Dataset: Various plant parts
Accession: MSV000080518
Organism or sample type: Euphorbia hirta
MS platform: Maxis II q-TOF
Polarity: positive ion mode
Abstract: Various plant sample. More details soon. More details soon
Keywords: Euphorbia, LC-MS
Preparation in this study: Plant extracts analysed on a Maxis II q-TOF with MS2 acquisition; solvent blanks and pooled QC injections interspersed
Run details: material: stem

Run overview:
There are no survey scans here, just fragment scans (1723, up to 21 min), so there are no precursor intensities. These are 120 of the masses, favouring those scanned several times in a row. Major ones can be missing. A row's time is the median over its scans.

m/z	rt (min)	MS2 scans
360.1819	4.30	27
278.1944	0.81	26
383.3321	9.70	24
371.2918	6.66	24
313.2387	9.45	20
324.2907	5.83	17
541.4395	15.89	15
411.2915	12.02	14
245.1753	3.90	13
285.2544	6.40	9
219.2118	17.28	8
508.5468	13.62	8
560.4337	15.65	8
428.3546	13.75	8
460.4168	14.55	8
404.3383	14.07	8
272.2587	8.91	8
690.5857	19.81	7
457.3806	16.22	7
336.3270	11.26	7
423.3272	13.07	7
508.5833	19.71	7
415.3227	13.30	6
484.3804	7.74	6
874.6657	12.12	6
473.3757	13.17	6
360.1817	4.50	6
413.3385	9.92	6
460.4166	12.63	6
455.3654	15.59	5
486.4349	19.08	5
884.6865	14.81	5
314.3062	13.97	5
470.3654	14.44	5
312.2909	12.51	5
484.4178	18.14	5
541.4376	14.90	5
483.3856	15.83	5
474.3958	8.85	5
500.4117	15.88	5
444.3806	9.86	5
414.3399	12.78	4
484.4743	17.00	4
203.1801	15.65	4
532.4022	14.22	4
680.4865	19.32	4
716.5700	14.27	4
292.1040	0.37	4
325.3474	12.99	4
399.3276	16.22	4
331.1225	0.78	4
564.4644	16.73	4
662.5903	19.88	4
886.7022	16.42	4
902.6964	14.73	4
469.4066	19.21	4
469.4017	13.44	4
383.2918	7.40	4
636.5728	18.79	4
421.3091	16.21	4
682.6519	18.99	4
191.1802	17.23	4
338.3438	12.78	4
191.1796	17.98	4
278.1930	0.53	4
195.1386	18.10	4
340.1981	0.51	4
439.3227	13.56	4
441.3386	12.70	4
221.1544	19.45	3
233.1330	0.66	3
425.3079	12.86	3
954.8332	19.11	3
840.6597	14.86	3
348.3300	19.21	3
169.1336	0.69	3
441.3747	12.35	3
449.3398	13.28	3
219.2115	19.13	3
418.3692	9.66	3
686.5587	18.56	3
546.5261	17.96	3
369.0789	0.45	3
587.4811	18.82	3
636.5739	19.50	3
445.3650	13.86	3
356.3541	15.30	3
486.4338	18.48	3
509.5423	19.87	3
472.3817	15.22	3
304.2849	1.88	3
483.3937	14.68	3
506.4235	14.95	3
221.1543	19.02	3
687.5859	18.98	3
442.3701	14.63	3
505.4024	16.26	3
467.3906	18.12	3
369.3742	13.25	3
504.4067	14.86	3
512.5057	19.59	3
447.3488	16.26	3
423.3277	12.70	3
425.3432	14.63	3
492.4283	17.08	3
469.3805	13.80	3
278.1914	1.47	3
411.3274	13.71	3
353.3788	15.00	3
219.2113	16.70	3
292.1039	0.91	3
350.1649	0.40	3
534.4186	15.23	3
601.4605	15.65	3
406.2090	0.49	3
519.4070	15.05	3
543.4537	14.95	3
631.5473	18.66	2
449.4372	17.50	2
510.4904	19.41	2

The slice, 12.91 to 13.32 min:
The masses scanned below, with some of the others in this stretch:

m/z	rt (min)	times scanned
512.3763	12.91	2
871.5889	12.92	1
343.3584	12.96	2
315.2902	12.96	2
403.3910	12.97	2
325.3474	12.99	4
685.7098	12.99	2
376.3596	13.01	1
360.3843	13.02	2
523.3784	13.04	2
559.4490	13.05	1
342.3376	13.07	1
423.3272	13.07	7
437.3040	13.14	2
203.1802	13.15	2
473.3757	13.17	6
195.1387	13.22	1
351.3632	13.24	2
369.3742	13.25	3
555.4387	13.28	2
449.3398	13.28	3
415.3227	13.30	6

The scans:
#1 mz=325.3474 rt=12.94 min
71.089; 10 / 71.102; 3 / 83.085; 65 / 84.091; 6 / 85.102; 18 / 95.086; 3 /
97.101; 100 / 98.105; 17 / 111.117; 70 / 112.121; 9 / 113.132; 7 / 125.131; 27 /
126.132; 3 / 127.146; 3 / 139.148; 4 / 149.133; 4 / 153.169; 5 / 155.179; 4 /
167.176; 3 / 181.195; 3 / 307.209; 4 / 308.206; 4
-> Fragments: 111.117 C8H15+, 97.101 C7H13+. A weak lead: FOH 22:1, C22H44O, [M+H]+. Confidence 0.57.

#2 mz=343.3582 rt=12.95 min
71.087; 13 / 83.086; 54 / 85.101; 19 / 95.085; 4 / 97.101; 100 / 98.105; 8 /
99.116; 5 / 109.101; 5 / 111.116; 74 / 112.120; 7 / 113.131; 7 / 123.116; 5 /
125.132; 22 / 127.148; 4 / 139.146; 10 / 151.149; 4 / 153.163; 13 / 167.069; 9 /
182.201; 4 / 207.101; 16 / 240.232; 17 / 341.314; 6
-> Fragment formulas: 111.116 C8H15+, 97.101 C7H13+, 83.086 C6H11+. Ion C22H47O2+, likely [M+H]+ of C22H46O2; structure open. Confidence 0.92. Likely class: Fatty Acyls.

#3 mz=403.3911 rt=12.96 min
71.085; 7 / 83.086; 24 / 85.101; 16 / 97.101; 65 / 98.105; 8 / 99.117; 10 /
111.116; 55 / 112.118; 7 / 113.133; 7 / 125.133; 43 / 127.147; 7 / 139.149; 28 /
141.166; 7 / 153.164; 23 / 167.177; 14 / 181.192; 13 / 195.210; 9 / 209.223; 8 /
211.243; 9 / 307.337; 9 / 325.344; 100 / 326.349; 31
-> Fragments with one fitting formula: 139.149 C10H19+, 125.133 C9H17+, 111.116 C8H15+, 97.101 C7H13+, 83.086 C6H11+. Formula candidates: C23H51N2O3+ 0.14.

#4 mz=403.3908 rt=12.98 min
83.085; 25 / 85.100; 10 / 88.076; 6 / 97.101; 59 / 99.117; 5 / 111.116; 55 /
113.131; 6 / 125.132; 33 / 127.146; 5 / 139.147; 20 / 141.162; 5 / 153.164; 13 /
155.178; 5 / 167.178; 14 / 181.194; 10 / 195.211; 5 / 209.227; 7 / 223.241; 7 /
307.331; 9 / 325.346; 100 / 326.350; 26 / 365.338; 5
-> Fragments with one fitting formula: 139.147 C10H19+, 125.132 C9H17+, 111.116 C8H15+, 97.101 C7H13+, 83.085 C6H11+. Formula candidates: C23H51N2O3+ 0.21.

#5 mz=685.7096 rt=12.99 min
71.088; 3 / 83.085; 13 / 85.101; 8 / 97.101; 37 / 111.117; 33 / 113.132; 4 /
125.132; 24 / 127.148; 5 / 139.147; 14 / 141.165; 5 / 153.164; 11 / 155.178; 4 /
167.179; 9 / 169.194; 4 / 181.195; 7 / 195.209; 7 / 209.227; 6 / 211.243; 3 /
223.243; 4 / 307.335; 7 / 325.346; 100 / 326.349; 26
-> Elutes with scan 2, and the two masses fit one molecule, C22H46O2, as [M+H]+ there and [2M+H]+ here. So this ion is probably C44H93O4+.

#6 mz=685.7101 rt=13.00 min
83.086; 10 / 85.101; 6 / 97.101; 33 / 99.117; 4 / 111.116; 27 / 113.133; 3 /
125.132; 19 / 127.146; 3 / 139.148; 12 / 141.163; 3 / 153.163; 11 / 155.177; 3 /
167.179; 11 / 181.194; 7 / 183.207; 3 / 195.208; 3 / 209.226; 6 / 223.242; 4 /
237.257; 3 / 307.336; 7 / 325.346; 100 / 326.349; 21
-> Elutes with scan 2, and together they fit one molecule, C22H46O2, as [M+H]+ there and [2M+H]+ here. So this ion is probably C44H93O4+.

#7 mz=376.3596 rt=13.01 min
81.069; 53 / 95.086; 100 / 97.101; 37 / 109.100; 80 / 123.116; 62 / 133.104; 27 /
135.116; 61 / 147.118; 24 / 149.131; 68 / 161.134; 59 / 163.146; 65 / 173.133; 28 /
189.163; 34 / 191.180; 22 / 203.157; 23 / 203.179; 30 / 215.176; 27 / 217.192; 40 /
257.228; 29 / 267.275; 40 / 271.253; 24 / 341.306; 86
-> Ion formula probably C25H46NO+.

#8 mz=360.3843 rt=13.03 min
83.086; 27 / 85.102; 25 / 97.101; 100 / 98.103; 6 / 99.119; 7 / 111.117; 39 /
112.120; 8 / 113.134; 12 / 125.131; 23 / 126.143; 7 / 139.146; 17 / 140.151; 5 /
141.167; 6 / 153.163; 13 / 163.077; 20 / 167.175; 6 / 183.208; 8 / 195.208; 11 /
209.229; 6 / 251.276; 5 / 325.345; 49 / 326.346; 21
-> Comes out with scan 2, and together they fit one molecule, C22H46O2, as [M+H]+ there and [M+NH4]+ here. So this ion is probably C22H50NO2+.

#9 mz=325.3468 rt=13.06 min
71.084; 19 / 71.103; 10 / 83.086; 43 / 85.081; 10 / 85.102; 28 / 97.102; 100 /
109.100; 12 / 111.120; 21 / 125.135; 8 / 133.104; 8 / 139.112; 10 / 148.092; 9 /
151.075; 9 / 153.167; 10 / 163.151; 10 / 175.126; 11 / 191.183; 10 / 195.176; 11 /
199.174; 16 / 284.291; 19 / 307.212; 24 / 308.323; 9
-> Appears at about the same time as scan 2, and the two masses fit one molecule, C22H46O2, as [M+H]+ there and [M+H-H2O]+ here. That would make the ion C22H45O+.

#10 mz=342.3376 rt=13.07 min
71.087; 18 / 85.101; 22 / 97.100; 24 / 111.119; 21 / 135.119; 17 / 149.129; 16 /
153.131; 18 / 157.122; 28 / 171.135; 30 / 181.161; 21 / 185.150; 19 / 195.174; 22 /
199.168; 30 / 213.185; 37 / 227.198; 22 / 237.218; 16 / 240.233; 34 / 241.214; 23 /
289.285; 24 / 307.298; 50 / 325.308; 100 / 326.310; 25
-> Losses from the precursor: NH3 to 325.308, H2O + NH3 to 307.298. Assigned product ions: 325.308 C21H41O2+, 307.298 C21H39O+, 213.185 C13H25O2+, 199.168 C12H23O2+, 157.122 C9H17O2+, 97.100 C7H13+. The ion is C21H44NO2+.

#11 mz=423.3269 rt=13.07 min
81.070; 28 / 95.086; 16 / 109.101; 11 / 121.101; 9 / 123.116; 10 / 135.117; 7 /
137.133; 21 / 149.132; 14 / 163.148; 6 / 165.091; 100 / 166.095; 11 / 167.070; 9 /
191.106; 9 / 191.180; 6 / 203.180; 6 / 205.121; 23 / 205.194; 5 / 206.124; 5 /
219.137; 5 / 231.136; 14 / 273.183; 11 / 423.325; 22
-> Peaks explained: 205.121 C13H17O2+, 165.091 C10H13O2+, 81.070 C6H9+. Ion formula probably C29H43O2+. Confidence 0.90. Likely class: Prenol lipids.
Structure candidates, most likely first:
  25% Vatiquinone, CC(C)=CCCC(C)=CCCC(C)=CCCC(C)(O)CCC1=C(C)C(=O)C(C)=C(C)C1=O as [M+H-H2O]+
  17% CC(C)=CCCC(C)=CC=CC(C)=CCCC1(C)CCc2c(C)c(O)c(C)c(C)c2O1 as [M+H]+
  58% none of these

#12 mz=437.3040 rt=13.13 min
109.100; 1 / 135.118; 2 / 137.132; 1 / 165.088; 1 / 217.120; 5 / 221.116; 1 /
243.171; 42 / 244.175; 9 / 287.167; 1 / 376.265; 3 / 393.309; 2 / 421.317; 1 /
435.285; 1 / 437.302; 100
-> Ion C27H42NaO3+, likely [M+Na]+ of C27H42O3; structure open. Confidence 0.82.

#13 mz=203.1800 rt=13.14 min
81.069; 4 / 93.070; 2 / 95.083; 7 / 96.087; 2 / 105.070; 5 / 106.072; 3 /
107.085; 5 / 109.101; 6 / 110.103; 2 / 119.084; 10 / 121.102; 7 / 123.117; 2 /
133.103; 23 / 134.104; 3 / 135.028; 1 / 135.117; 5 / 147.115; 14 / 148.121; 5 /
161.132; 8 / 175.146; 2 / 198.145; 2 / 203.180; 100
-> Losses from the precursor: C3H6 to 161.132. The ion is C15H23+. Possibly formed in the source.

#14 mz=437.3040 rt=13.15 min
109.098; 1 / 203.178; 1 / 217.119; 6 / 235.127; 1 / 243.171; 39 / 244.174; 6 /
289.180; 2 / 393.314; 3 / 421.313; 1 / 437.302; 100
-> Fragment formulas: 289.180 C18H25O3+, 243.171 C15H24NaO+, 217.119 C12H18NaO2+. Ion C27H42NaO3+, likely [M+Na]+ of C27H42O3; structure open. Confidence 0.83.

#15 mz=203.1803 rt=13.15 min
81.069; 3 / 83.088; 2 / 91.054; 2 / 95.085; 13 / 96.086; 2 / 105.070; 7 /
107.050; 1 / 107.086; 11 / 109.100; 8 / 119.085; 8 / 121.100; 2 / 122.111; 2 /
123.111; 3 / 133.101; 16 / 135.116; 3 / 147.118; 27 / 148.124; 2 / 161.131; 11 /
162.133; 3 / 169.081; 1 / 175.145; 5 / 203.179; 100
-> Losses from the precursor: C3H6 to 161.131. Assigned ions: 133.101 C10H13+, 107.086 C8H11+, 95.085 C7H11+. The ion is C15H23+. Confidence 1.00.

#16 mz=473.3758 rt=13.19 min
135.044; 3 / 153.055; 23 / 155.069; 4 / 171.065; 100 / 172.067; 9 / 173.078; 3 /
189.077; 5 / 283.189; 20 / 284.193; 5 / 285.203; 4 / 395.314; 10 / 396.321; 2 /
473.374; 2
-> Fragments with one fitting formula: 153.055 C8H9O3+. Formula candidates: C27H54O4P+ 0.27.

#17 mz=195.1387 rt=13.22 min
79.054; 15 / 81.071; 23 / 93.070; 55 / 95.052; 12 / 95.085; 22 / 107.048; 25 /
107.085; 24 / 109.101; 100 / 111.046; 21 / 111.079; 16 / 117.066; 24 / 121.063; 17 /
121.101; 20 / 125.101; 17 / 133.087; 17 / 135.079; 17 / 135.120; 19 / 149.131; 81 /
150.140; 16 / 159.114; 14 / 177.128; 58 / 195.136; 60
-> Losses from the precursor: H2O to 177.128. Fragment formulas: 177.128 C12H17O+, 109.101 C8H13+, 93.070 C7H9+. Ion C12H19O2+, likely [M+H]+ of C12H18O2; structure open. Confidence 0.84.

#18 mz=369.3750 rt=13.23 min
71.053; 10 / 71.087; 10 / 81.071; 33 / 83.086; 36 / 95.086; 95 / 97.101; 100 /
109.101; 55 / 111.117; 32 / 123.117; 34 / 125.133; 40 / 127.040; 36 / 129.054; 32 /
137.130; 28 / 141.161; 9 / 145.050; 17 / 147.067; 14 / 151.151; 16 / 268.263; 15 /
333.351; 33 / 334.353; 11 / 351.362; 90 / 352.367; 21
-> Losses from the precursor: H2O to 351.362, 2 H2O to 333.351. Fragments: 351.362 C24H47O+, 125.133 C9H17+, 109.101 C8H13+, 97.101 C7H13+, 95.086 C7H11+, 83.086 C6H11+. Ion C24H49O2+, likely [M+H]+ of C24H48O2; structure open. Confidence 0.85. Likely class: Fatty Acyls.

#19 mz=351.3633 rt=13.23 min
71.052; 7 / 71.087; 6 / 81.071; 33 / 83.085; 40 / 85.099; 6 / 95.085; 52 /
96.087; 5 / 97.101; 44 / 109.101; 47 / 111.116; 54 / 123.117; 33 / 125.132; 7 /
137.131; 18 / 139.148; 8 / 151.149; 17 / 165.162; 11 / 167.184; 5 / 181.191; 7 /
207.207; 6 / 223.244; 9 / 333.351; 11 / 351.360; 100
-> Elutes with scan 18, and together they fit one molecule, C24H48O2, as [M+H]+ there and [M+H-H2O]+ here. That would make the ion C24H47O+.

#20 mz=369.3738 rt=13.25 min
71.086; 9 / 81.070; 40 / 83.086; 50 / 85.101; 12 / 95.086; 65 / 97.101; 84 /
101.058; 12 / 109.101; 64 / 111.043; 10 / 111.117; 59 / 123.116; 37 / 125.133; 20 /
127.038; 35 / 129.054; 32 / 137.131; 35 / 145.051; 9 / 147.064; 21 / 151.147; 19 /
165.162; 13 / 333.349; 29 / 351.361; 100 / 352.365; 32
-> Losses from the precursor: H2O to 351.361, 2 H2O to 333.349. Fragment formulas: 351.361 C24H47O+, 97.101 C7H13+. Ion C24H49O2+, likely [M+H]+ of C24H48O2; structure open. Confidence 0.85. Likely class: Fatty Acyls.

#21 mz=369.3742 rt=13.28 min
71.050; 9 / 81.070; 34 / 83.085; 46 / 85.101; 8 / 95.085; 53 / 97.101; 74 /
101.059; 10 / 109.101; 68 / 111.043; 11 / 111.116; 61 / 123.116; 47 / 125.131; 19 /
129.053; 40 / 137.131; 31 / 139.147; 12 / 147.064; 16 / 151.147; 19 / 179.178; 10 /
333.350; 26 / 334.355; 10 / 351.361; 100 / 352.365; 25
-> Losses from the precursor: H2O to 351.361, 2 H2O to 333.350. Assigned product ions: 351.361 C24H47O+, 111.116 C8H15+, 109.101 C8H13+, 97.101 C7H13+, 95.085 C7H11+, 83.085 C6H11+. Ion C24H49O2+, likely [M+H]+ of C24H48O2; structure open. Confidence 0.85. Likely class: Fatty Acyls.

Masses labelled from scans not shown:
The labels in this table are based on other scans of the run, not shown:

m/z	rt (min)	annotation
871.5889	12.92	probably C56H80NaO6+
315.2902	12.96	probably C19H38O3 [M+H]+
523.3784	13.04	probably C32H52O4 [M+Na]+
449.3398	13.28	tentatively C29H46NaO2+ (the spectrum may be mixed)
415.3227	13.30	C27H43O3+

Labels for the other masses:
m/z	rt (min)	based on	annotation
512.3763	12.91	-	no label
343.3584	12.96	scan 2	probably C22H46O2 [M+H]+
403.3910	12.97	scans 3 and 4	no label
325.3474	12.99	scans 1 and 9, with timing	tentatively FOH 22:1, C22H44O [M+H]+, though it may just be [M+H-H2O]+ of the molecule that gives 343.3584 (C22H46O2)
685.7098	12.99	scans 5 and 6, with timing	probably [2M+H]+ of the molecule that gives 343.3584 (C22H46O2)
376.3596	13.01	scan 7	tentatively C25H46NO+
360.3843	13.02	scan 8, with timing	probably [M+NH4]+ of the molecule that gives 343.3584 (C22H46O2)
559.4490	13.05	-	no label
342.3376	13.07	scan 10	probably C21H44NO2+
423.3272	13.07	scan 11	tentatively C29H43O2+
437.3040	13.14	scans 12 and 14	probably C27H42O3 [M+Na]+
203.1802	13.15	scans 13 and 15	probably C15H23+
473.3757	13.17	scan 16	no label
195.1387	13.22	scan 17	probably C12H18O2 [M+H]+
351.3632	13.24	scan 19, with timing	probably [M+H-H2O]+ of the molecule that gives 369.3742 (C24H48O2)
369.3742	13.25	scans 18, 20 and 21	probably C24H48O2 [M+H]+
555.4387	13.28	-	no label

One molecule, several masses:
- At 12.96 min, 3 masses probably come from one molecule, C22H46O2: 343.3584 [M+H]+, 360.3843 [M+NH4]+ and 685.7098 [2M+H]+.
- At 13.25 min, 2 masses probably come from one molecule, C24H48O2: 369.3742 [M+H]+ and 351.3632 [M+H-H2O]+.